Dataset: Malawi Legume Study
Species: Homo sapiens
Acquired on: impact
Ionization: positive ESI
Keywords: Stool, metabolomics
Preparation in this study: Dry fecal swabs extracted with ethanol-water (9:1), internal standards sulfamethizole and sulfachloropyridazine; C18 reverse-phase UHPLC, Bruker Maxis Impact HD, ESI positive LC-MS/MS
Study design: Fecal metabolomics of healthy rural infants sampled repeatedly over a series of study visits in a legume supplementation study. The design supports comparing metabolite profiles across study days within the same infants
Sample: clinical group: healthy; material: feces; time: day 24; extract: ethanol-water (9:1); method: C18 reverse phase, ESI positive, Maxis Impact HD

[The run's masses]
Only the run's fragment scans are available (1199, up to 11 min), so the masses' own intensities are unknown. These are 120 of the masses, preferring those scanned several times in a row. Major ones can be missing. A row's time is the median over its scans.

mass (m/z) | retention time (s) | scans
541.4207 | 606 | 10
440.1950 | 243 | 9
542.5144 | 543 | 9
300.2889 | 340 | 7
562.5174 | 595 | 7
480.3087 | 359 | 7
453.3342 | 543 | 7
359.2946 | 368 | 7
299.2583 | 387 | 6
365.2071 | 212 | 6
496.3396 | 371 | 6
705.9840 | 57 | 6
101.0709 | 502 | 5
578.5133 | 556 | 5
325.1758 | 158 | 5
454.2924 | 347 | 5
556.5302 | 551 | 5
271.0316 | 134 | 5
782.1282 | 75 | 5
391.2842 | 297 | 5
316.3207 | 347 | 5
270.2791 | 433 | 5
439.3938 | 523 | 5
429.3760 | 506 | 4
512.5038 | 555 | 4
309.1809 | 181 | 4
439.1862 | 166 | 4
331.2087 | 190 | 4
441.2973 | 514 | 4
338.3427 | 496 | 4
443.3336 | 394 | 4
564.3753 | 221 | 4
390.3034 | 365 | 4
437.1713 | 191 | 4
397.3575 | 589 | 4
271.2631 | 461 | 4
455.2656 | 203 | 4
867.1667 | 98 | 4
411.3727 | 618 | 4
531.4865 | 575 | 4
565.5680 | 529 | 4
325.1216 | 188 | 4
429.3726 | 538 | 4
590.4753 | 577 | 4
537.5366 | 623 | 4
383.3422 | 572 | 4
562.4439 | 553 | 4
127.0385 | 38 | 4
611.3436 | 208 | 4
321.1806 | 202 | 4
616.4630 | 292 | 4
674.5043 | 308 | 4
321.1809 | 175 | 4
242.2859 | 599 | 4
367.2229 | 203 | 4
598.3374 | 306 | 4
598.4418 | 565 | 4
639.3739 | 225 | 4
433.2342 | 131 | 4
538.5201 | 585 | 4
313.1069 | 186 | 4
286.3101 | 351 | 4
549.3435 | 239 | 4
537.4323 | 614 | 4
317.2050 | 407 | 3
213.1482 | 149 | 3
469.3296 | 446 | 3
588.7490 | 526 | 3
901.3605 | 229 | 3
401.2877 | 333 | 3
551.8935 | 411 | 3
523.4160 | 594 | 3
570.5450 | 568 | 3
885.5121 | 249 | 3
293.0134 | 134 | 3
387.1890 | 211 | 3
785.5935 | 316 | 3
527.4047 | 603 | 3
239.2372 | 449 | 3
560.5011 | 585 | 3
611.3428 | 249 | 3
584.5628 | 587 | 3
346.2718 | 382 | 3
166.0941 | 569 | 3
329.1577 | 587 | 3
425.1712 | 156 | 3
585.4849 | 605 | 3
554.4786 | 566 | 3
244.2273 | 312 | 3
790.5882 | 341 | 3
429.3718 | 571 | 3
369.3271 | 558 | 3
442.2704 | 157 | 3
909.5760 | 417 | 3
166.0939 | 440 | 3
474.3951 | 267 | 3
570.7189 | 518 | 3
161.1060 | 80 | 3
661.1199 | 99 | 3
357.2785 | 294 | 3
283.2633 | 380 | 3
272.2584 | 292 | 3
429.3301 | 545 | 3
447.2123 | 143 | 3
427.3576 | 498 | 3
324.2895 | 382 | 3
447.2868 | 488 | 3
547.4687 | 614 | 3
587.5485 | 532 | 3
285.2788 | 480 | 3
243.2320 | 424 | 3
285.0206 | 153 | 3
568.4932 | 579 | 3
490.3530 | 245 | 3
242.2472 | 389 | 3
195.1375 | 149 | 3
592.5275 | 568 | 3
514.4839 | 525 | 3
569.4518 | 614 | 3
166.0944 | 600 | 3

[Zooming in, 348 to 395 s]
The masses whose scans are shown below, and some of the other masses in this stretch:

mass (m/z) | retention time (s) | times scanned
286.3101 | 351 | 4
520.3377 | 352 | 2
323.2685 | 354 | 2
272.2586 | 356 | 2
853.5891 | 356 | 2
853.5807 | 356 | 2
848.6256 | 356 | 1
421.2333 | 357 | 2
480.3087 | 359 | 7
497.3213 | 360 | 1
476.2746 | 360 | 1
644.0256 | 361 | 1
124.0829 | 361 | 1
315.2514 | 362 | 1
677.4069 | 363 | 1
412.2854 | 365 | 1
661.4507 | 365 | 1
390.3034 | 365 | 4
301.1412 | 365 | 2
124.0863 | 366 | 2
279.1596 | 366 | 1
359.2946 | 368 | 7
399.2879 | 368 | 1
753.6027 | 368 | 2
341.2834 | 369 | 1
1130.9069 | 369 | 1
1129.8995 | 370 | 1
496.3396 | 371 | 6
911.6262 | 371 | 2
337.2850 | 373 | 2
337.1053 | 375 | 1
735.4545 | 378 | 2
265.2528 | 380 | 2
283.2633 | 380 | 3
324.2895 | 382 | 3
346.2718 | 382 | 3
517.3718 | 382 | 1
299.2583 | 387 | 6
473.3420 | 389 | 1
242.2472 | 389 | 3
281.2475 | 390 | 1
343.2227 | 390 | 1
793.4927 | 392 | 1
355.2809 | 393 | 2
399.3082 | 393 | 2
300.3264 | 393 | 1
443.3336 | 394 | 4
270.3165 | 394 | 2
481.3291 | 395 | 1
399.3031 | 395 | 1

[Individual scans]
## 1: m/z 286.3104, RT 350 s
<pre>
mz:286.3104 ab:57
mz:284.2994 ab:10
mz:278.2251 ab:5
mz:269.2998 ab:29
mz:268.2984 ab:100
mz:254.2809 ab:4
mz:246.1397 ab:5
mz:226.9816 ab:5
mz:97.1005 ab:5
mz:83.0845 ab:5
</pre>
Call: A weak lead: SPB 18:0;O, C18H39NO, [M+H]+. This scan alone may not settle the call.
Peak formulas, by exact mass: m/z 286.3104 C18H40NO+ precursor; m/z 268.2984 C18H38N+ (H2O lost); m/z 97.1005 C7H13+; m/z 83.0845 C6H11+

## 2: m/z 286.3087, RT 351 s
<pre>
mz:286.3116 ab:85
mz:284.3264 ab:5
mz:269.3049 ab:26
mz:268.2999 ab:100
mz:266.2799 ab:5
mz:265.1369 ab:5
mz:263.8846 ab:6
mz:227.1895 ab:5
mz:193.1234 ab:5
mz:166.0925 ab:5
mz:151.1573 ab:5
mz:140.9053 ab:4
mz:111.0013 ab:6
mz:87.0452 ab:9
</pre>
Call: A weak lead: SPB 18:0;O, C18H39NO, [M+H]+. This scan alone may not settle the call.
Peak formulas, by exact mass: m/z 286.3116 C18H40NO+ precursor; m/z 268.2999 C18H38N+ (H2O lost)

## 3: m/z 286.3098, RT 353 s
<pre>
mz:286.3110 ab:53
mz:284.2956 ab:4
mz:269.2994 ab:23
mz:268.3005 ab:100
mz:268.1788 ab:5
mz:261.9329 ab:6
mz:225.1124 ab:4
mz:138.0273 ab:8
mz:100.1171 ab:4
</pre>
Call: A weak lead: SPB 18:0;O, C18H39NO, [M+H]+. This scan alone may not settle the call.
Peak formulas, by exact mass: m/z 286.3110 C18H40NO+ precursor; m/z 268.3005 C18H38N+ (H2O lost)

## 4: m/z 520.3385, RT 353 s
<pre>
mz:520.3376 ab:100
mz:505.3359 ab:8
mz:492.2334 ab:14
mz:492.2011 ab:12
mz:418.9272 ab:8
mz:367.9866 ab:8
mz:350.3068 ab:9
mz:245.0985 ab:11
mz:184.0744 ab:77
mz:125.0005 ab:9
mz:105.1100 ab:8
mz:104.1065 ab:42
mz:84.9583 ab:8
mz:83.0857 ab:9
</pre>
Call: Lipid: LPC 18:2 (C26H50NO7P, [M+H]+).
Peak formulas, by exact mass: m/z 520.3376 C26H51NO7P+ precursor; m/z 350.3068 C22H40NO2+ (C4H11O5P lost); m/z 125.0005 C2H6O4P+; m/z 104.1065 C5H14NO+; m/z 83.0857 C6H11+

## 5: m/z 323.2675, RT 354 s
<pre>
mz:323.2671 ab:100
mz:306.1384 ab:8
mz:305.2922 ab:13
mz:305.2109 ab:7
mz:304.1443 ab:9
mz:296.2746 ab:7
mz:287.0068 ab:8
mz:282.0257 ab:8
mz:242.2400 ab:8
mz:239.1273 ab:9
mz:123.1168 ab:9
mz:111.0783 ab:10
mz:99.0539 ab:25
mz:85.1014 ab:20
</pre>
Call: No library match. No formula scored well. By mass alone: 123.1168 C9H15+, 85.1014 C6H13+.

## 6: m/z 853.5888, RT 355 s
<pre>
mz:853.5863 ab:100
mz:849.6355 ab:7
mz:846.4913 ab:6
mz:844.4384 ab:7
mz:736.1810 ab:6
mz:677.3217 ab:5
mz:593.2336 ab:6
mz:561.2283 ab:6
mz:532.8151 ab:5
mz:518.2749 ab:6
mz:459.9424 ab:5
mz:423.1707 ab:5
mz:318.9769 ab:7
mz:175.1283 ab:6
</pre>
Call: The ion is C42H86NaO15+. Another ion of the same compound would help confirm this.

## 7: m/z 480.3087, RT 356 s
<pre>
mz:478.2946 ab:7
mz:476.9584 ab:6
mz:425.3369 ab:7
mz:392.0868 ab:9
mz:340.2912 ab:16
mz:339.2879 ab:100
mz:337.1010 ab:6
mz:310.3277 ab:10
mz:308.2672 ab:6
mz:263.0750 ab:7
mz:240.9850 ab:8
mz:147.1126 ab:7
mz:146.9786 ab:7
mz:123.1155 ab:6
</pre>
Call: The ion is C23H47NO7P+. Likely class: Glycerophospholipids.
Peak formulas, by exact mass: m/z 339.2879 C21H39O3+ (C2H8NO4P lost)

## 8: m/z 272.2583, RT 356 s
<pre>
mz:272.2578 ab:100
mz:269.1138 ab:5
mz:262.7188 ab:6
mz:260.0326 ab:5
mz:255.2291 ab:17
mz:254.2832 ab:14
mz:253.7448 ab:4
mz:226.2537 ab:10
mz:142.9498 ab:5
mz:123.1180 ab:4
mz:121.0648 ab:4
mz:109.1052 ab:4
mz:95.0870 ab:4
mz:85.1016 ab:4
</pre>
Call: Likely formula C16H33NO2 ([M+H]+, ion C16H34NO2+).

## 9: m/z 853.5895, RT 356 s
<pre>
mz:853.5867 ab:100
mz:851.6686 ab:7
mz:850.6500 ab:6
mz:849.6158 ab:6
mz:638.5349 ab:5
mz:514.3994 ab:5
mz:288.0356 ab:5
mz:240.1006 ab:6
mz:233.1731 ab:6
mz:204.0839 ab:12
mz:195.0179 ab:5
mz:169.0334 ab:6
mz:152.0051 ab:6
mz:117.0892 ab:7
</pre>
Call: The ion is C42H86NaO15+. Another ion of the same compound would help confirm this.

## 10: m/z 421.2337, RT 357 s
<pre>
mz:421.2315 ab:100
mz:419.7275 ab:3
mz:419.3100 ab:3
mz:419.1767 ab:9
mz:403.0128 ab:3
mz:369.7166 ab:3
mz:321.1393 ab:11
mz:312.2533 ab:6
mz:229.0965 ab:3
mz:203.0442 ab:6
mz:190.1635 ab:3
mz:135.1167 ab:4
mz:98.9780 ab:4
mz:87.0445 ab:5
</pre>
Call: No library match. No formula scored well. By mass alone: 135.1167 C10H15+, 87.0445 C4H7O2+.

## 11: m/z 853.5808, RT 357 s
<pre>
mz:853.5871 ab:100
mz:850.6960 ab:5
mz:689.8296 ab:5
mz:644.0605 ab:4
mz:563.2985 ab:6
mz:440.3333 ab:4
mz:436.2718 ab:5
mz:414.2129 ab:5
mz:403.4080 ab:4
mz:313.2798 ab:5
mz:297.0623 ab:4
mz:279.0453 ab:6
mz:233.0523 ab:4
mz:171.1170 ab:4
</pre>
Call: Best ion formula, uncertain: C42H86NaO15+. Another ion of the same compound would help confirm this.

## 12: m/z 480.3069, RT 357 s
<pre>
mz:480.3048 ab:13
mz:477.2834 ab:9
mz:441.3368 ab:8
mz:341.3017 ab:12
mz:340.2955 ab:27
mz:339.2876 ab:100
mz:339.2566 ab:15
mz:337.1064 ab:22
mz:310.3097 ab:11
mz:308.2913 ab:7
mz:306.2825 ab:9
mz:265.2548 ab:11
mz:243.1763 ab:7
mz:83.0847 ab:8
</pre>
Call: [M+H]+ of LPE 18:1, C23H46NO7P (rule-based lipid annotation). The chain is known only by its carbons and double bonds.
Peak formulas, by exact mass: m/z 480.3048 C23H47NO7P+ precursor; m/z 339.2876 C21H39O3+ (C2H8NO4P lost); m/z 310.3097 C20H40NO+ (C3H7O6P lost); m/z 265.2548 C18H33O+; m/z 243.1763 C17H23O+; m/z 83.0847 C6H11+

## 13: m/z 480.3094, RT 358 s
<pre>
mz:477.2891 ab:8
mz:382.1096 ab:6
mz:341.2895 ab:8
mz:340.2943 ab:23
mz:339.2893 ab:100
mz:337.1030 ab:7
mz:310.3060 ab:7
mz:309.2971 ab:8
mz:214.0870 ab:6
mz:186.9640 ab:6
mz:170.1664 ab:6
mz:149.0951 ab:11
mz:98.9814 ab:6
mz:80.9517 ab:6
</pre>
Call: The ion is C23H47NO7P+. Likely class: Glycerophospholipids.
Peak formulas, by exact mass: m/z 339.2893 C21H39O3+ (C2H8NO4P lost); m/z 214.0870 C13H12NO2+; m/z 149.0951 C10H13O+

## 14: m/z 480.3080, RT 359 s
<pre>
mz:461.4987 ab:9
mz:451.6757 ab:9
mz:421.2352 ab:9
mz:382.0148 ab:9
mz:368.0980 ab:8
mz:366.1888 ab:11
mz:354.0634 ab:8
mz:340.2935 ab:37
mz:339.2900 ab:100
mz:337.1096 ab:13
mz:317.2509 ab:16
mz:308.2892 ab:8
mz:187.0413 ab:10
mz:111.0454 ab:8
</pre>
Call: [M+H]+ of LPE 18:1, C23H46NO7P (rule-based lipid annotation).
Peak formulas, by exact mass: m/z 421.2352 C20H38O7P+ (C3H9N lost); m/z 339.2900 C21H39O3+ (C2H8NO4P lost); m/z 111.0454 C6H7O2+

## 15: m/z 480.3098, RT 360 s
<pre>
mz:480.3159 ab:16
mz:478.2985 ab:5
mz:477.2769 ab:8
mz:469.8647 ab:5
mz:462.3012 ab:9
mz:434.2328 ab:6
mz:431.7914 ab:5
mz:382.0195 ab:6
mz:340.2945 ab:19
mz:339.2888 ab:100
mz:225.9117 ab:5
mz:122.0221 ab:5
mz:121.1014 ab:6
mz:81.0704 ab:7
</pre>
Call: Lipid: LPE 18:1 (C23H46NO7P, [M+H]+).
Peak formulas, by exact mass: m/z 462.3012 C23H45NO6P+ (H2O lost); m/z 339.2888 C21H39O3+ (C2H8NO4P lost); m/z 121.1014 C9H13+; m/z 81.0704 C6H9+

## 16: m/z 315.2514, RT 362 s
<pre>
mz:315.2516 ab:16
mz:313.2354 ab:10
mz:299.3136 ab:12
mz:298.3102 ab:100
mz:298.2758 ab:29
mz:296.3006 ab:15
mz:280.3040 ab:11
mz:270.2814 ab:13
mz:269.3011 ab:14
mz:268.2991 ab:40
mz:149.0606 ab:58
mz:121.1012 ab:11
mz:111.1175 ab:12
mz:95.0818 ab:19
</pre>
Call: Best ion formula, uncertain: C18H35O4+. This scan alone may not settle the call. Some main peaks are unassigned, so the spectrum may be mixed.

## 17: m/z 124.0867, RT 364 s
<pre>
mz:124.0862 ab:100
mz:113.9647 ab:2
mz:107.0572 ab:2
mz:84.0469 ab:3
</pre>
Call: Likely formula C6H9N3 ([M+H]+, ion C6H10N3+).

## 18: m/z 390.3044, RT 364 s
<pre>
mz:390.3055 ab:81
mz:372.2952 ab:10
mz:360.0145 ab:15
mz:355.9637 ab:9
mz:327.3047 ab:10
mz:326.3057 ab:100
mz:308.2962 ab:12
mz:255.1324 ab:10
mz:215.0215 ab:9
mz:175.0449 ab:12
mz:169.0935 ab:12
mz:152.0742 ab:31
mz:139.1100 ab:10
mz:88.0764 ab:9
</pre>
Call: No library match. Ranked ion formulas (unconfirmed): C21H44NO3S+ 0.51. The first would be C21H43NO3S as [M+H]+. If C21H44NO3S+: peaks explained: 372.2952 C21H42NO2S+, 326.3057 C20H40NO2+, 308.2962 C20H38NO+, 152.0742 C5H14NO2S+, 88.0764 C4H10NO+. Mass differences fit H2O to 372.2952.

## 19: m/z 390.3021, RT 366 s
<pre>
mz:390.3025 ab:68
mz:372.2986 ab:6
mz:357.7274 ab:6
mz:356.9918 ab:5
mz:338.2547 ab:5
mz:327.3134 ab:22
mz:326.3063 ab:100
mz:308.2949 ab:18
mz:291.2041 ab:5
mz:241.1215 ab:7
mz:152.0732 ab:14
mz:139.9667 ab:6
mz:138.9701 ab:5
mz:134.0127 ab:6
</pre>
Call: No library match. Ranked ion formulas (unconfirmed): C24H40NO3+ 0.25.

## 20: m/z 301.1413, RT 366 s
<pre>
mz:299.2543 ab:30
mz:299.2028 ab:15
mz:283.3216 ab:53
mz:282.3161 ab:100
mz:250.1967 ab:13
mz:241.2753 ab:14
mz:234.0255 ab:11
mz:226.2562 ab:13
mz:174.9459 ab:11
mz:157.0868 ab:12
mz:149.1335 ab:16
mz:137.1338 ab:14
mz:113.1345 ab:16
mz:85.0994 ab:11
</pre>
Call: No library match. No formula scored well. By mass alone: 149.1335 C11H17+, 137.1338 C10H17+.

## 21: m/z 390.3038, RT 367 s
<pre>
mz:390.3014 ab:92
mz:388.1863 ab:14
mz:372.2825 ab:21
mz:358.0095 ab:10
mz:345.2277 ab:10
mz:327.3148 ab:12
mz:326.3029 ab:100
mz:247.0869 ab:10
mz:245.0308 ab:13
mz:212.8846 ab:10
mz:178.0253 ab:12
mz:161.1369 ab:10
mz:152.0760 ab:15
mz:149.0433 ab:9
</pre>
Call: Best ion formula, uncertain: C21H44NO3S+.
Peak formulas, by exact mass: m/z 390.3014 C21H44NO3S+ precursor; m/z 326.3029 C20H40NO2+ (CH4OS lost); m/z 161.1369 C9H21S+; m/z 149.0433 C9H9S+

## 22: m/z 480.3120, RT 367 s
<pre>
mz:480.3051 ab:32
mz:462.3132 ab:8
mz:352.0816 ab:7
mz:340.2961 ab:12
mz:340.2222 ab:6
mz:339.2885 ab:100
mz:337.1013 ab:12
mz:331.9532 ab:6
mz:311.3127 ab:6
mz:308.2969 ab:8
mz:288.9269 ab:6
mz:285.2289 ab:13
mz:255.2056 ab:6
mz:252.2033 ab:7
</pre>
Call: A weak lead: LPE 18:1, C23H46NO7P, [M+H]+.
Peak formulas, by exact mass: m/z 480.3051 C23H47NO7P+ precursor; m/z 340.2222 C15H35NO5P+ (C8H12O2 lost); m/z 339.2885 C21H39O3+ (C2H8NO4P lost); m/z 308.2969 C20H38NO+ (C3H9O6P lost)

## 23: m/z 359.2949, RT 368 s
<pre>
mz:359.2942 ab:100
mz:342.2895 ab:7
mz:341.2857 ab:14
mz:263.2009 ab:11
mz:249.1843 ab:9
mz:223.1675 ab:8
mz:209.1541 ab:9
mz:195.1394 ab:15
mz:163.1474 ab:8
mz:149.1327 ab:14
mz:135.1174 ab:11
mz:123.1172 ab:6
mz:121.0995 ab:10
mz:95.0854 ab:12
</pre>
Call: The ion is C24H39O2+. Likely class: Steroids and steroid derivatives.
Peak formulas, by exact mass: m/z 359.2942 C24H39O2+ precursor; m/z 341.2857 C24H37O+ (H2O lost); m/z 263.2009 C17H27O2+ (C7H12 lost); m/z 249.1843 C16H25O2+ (C8H14 lost); m/z 209.1541 C13H21O2+ (C11H18 lost); m/z 195.1394 C12H19O2+ (C12H20 lost); m/z 163.1474 C12H19+ (C12H20O2 lost); m/z 149.1327 C11H17+; m/z 135.1174 C10H15+; m/z 123.1172 C9H15+; m/z 95.0854 C7H11+

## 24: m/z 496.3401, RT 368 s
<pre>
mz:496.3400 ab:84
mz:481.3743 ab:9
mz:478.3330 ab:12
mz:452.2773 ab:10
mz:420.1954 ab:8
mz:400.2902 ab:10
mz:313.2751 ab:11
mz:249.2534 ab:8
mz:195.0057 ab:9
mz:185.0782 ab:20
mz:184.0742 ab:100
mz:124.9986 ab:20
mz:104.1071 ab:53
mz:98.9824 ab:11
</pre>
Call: lysophosphatidylcholine; LPC 16:0; C24H50NO7P; [M+H]+. Branching and the place of the chain on the backbone are not determined.
Peak formulas, by exact mass: m/z 496.3400 C24H51NO7P+ precursor; m/z 478.3330 C24H49NO6P+ (H2O lost); m/z 452.2773 C21H43NO7P+ (C3H8 lost); m/z 313.2751 C19H37O3+ (C5H14NO4P lost); m/z 195.0057 C5H8O6P+; m/z 184.0742 C5H15NO4P+; m/z 104.1071 C5H14NO+

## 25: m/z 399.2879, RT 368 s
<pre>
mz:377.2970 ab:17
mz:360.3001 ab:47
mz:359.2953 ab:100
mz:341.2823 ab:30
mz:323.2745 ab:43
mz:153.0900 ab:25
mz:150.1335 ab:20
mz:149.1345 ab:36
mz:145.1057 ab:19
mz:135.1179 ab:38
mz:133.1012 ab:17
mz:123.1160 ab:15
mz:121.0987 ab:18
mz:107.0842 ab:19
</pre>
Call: [M+Na]+ of C24H40O3; a weak lead is Lithocholic acid, CC(CCC(=O)O)C1CCC2C3CCC4CC(O)CCC4(C)C3CCC12C or something close to it. Likely class: Steroids and steroid derivatives.
Chance of each structure for C24H40O3 [M+Na]+: 26% Lithocholic acid, CC(CCC(=O)O)C1CCC2C3CCC4CC(O)CCC4(C)C3CCC12C; 4% 7alpha-Hydroxy-5beta-cholan-24-oic Acid, CC(CCC(=O)O)C1CCC2C3C(O)CC4CCCCC4(C)C3CCC12C; 3% 12beta-Hydroxy-5beta-cholan-24-oic Acid, CC(CCC(=O)O)C1CCC2C3CCC4CCCCC4(C)C3CC(O)C12C; 67% not listed
Peak formulas, by exact mass: m/z 359.2953 C24H39O2+ (HNaO lost); m/z 323.2745 C24H35+; m/z 153.0900 C9H13O2+; m/z 135.1179 C10H15+; m/z 133.1012 C10H13+; m/z 123.1160 C9H15+

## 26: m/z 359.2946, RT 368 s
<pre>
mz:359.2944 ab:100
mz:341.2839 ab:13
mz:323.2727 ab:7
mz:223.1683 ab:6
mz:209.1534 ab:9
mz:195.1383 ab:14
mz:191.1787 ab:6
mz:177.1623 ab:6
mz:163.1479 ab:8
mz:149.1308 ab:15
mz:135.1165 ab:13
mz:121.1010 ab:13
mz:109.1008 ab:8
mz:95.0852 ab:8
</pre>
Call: [M+H-H2O]+ of C24H40O3; best candidate, uncertain: Lithocholic acid, CC(CCC(=O)O)C1CCC2C3CCC4CC(O)CCC4(C)C3CCC12C.
Chance of each structure for C24H40O3 [M+H-H2O]+: 52% Lithocholic acid, CC(CCC(=O)O)C1CCC2C3CCC4CC(O)CCC4(C)C3CCC12C; 4% CC(CCC(=O)O)C1CCC2C3CCC4(O)CCCCC4(C)C3CCC12C; 4% CC(CCC(=O)O)C1CCC2C3CCC4CCCC(O)C4(C)C3CCC12C; 40% not listed
Peak formulas, by exact mass: m/z 359.2944 C24H39O2+ precursor; m/z 341.2839 C24H37O+ (H2O lost); m/z 323.2727 C24H35+ (2 H2O lost); m/z 223.1683 C14H23O2+ (C10H16 lost); m/z 209.1534 C13H21O2+ (C11H18 lost); m/z 195.1383 C12H19O2+ (C12H20 lost); m/z 191.1787 C14H23+ (C10H16O2 lost); m/z 163.1479 C12H19+ (C12H20O2 lost); m/z 135.1165 C10H15+; m/z 121.1010 C9H13+; m/z 109.1008 C8H13+; m/z 95.0852 C7H11+

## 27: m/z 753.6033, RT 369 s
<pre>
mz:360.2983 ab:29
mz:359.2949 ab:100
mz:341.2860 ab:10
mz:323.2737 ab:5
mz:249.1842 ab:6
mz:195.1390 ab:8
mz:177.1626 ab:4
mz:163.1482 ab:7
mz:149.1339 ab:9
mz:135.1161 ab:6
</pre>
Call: Elutes with scan 25, and together they fit one molecule, C24H40O3, as [M+Na]+ there and [2M+H]+ here. The ion is then C48H81O6+.
Peak formulas, by exact mass: m/z 359.2949 C24H39O2+; m/z 341.2860 C24H37O+; m/z 323.2737 C24H35+; m/z 249.1842 C16H25O2+; m/z 195.1390 C12H19O2+; m/z 177.1626 C13H21+; m/z 163.1482 C12H19+; m/z 135.1161 C10H15+

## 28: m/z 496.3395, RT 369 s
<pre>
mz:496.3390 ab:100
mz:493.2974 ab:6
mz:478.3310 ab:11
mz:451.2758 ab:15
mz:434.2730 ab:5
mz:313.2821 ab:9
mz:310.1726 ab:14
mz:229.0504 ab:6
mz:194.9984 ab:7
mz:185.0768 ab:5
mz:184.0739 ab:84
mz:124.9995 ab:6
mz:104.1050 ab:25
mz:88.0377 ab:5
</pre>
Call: The ion is C24H51NO7P+. Likely class: Glycerophospholipids.
Peak formulas, by exact mass: m/z 496.3390 C24H51NO7P+ precursor; m/z 478.3310 C24H49NO6P+ (H2O lost); m/z 184.0739 C5H15NO4P+; m/z 124.9995 C2H6O4P+

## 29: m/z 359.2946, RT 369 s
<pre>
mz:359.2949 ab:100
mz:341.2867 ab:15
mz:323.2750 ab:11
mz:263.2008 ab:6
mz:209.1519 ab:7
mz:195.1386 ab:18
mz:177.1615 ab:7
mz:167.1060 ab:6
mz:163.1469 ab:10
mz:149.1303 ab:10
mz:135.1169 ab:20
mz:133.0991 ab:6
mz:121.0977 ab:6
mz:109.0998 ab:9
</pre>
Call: The ion is C24H39O2+. Likely class: Steroids and steroid derivatives.
Peak formulas, by exact mass: m/z 359.2949 C24H39O2+ precursor; m/z 341.2867 C24H37O+ (H2O lost); m/z 323.2750 C24H35+ (2 H2O lost); m/z 263.2008 C17H27O2+ (C7H12 lost); m/z 195.1386 C12H19O2+ (C12H20 lost); m/z 167.1060 C10H15O2+ (C14H24 lost); m/z 163.1469 C12H19+ (C12H20O2 lost); m/z 135.1169 C10H15+

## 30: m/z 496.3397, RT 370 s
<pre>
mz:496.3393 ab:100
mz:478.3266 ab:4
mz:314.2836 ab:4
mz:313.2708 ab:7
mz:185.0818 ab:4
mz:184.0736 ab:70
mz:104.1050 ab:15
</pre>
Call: The ion is C24H51NO7P+. This scan alone may not settle the call.
Peak formulas, by exact mass: m/z 496.3393 C24H51NO7P+ precursor; m/z 478.3266 C24H49NO6P+ (H2O lost); m/z 314.2836 C22H36N+; m/z 185.0818 C9H13O4+; m/z 184.0736 C5H15NO4P+

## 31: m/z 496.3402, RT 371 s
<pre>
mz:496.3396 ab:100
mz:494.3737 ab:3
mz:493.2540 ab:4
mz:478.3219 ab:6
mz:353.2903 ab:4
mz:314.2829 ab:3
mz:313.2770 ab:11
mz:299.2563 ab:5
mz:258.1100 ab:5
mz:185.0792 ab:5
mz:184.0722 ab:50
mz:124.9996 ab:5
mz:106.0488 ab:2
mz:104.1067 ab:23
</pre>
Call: LPC 16:0, C24H50NO7P, [M+H]+; lysophosphatidylcholine by its class-specific fragments.
Peak formulas, by exact mass: m/z 496.3396 C24H51NO7P+ precursor; m/z 299.2563 C18H35O3+ (C6H16NO4P lost); m/z 258.1100 C8H21NO6P+; m/z 184.0722 C5H15NO4P+; m/z 124.9996 C2H6O4P+; m/z 106.0488 C3H8NO3+; m/z 104.1067 C5H14NO+

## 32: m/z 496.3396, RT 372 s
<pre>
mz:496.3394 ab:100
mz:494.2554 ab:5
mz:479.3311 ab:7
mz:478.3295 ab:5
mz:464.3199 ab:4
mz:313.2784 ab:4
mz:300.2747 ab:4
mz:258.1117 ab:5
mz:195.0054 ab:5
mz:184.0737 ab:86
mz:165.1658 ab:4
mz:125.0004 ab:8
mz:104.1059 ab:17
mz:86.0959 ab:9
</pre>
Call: [M+H]+ of LPC 16:0, C24H50NO7P (rule-based lipid annotation).
Peak formulas, by exact mass: m/z 496.3394 C24H51NO7P+ precursor; m/z 478.3295 C24H49NO6P+ (H2O lost); m/z 195.0054 C5H8O6P+; m/z 184.0737 C5H15NO4P+; m/z 125.0004 C2H6O4P+; m/z 104.1059 C5H14NO+; m/z 86.0959 C5H12N+

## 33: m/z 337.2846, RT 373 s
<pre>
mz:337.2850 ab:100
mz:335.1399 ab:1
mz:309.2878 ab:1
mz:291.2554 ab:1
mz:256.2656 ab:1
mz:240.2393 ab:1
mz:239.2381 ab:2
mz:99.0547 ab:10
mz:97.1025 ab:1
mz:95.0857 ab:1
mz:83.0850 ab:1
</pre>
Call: Best ion formula, uncertain: C20H37N2O2+.
Peak formulas, by exact mass: m/z 337.2850 C20H37N2O2+ precursor; m/z 309.2878 C19H37N2O+ (CO lost); m/z 256.2656 C16H34NO+ (C4H3NO lost); m/z 239.2381 C16H31O+ (C4H6N2O lost); m/z 99.0547 C4H7N2O+; m/z 97.1025 C7H13+; m/z 95.0857 C7H11+; m/z 83.0850 C6H11+

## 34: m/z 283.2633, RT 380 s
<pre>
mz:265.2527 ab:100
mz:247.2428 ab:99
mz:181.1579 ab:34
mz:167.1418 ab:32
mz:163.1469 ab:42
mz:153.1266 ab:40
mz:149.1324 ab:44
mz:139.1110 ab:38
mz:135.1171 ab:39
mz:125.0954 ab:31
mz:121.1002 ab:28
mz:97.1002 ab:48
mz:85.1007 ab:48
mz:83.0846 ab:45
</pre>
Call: The ion is C18H35O2+.
Peak formulas, by exact mass: m/z 265.2527 C18H33O+ (H2O lost); m/z 247.2428 C18H31+ (2 H2O lost); m/z 181.1579 C12H21O+ (C6H14O lost); m/z 167.1418 C11H19O+ (C7H16O lost); m/z 153.1266 C10H17O+ (C8H18O lost); m/z 149.1324 C11H17+; m/z 139.1110 C9H15O+ (C9H20O lost); m/z 135.1171 C10H15+; m/z 125.0954 C8H13O+ (C10H22O lost); m/z 121.1002 C9H13+; m/z 97.1002 C7H13+ (C11H22O2 lost); m/z 85.1007 C6H13+ (C12H22O2 lost); m/z 83.0846 C6H11+

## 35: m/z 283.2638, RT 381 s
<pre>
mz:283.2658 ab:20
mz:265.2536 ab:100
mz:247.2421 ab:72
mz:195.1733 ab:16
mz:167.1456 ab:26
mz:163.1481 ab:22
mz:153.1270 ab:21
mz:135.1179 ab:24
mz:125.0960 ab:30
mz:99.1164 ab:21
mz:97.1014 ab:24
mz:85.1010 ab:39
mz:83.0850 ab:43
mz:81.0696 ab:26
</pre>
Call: The ion is C18H35O2+. May be an in-source fragment.
Peak formulas, by exact mass: m/z 283.2658 C18H35O2+ precursor; m/z 265.2536 C18H33O+ (H2O lost); m/z 247.2421 C18H31+ (2 H2O lost); m/z 195.1733 C13H23O+ (C5H12O lost); m/z 153.1270 C10H17O+ (C8H18O lost); m/z 135.1179 C10H15+; m/z 125.0960 C8H13O+ (C10H22O lost); m/z 99.1164 C7H15+ (C11H20O2 lost); m/z 97.1014 C7H13+ (C11H22O2 lost); m/z 85.1010 C6H13+ (C12H22O2 lost); m/z 83.0850 C6H11+; m/z 81.0696 C6H9+

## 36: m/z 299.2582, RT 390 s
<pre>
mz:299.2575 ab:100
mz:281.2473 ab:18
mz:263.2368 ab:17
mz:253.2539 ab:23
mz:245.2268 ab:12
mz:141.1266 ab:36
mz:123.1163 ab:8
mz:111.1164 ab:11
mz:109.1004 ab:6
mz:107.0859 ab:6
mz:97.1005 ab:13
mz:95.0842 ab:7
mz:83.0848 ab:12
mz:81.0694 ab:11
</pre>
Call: The ion is C18H35O3+. Likely class: Fatty Acyls.
Peak formulas, by exact mass: m/z 299.2575 C18H35O3+ precursor; m/z 281.2473 C18H33O2+ (H2O lost); m/z 263.2368 C18H31O+ (2 H2O lost); m/z 253.2539 C17H33O+ (CH2O2 lost); m/z 245.2268 C18H29+ (3 H2O lost); m/z 141.1266 C9H17O+ (C9H18O2 lost); m/z 123.1163 C9H15+ (C9H20O3 lost); m/z 111.1164 C8H15+ (C10H20O3 lost); m/z 109.1004 C8H13+ (C10H22O3 lost); m/z 107.0859 C8H11+; m/z 97.1005 C7H13+; m/z 83.0848 C6H11+; m/z 81.0694 C6H9+

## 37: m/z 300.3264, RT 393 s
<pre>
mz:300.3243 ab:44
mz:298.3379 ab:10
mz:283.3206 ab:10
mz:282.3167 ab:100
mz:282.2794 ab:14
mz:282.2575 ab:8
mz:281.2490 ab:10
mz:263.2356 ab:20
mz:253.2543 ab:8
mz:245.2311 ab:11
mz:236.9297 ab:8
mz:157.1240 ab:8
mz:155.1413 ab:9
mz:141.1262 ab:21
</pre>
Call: Likely formula C19H41NO ([M+H]+, ion C19H42NO+).
Peak formulas, by exact mass: m/z 300.3243 C19H42NO+ precursor; m/z 282.3167 C19H40N+ (H2O lost); m/z 141.1262 C9H17O+

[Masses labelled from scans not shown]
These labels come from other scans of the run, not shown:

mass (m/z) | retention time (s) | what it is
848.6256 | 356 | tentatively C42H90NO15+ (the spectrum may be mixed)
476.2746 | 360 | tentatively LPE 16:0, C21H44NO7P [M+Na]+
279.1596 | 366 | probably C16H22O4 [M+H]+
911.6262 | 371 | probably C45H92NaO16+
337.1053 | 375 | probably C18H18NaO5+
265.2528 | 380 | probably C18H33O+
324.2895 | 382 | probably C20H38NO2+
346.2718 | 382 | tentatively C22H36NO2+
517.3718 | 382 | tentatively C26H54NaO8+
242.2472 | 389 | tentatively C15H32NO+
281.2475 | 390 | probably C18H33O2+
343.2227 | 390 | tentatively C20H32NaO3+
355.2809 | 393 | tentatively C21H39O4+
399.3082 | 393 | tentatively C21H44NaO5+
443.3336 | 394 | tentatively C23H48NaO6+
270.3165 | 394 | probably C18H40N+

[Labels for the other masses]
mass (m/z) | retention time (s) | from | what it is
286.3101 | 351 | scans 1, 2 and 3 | tentatively SPB 18:0;O, C18H39NO [M+H]+
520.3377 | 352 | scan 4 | LPC 18:2, C26H50NO7P [M+H]+
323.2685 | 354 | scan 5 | no label
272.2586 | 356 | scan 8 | probably C16H33NO2 [M+H]+
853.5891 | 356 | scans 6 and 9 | probably C42H86NaO15+
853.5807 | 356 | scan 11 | tentatively C42H86NaO15+
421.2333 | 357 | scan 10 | no label
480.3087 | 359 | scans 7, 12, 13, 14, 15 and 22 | LPE 18:1, C23H46NO7P [M+H]+
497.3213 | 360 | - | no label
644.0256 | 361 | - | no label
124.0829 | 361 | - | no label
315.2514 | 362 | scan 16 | tentatively C18H35O4+ (the spectrum may be mixed)
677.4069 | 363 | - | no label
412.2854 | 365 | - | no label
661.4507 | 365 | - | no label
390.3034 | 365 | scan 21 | tentatively C21H44NO3S+
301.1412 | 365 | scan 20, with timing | probably [M+Na]+ of the molecule that gives 279.1596 (C16H22O4)
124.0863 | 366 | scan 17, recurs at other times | probably C6H9N3 [M+H]+ (perhaps background, or a peak's tail)
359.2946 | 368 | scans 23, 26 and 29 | tentatively Lithocholic acid, C24H40O3 [M+H-H2O]+
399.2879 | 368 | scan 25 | tentatively Lithocholic acid or an isomer, C24H40O3 [M+Na]+
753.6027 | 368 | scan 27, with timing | probably [2M+H]+ of the molecule that gives 399.2879 (tentatively Lithocholic acid or an isomer)
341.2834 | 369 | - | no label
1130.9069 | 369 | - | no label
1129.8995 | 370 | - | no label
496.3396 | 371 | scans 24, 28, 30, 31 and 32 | LPC 16:0, C24H50NO7P [M+H]+
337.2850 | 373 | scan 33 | tentatively C20H37N2O2+
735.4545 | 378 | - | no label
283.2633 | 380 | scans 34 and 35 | C18H35O2+
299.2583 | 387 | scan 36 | C18H35O3+
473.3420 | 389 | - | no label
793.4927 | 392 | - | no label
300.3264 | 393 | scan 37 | probably C19H41NO [M+H]+
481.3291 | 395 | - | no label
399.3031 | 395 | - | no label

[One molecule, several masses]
- At 366 s, 2 masses probably come from one molecule, C16H22O4: 279.1596 [M+H]+ and 301.1412 [M+Na]+.
- At 368 s, 2 masses probably come from one molecule, tentatively Lithocholic acid or an isomer (C24H40O3): 399.2879 [M+Na]+ and 753.6027 [2M+H]+.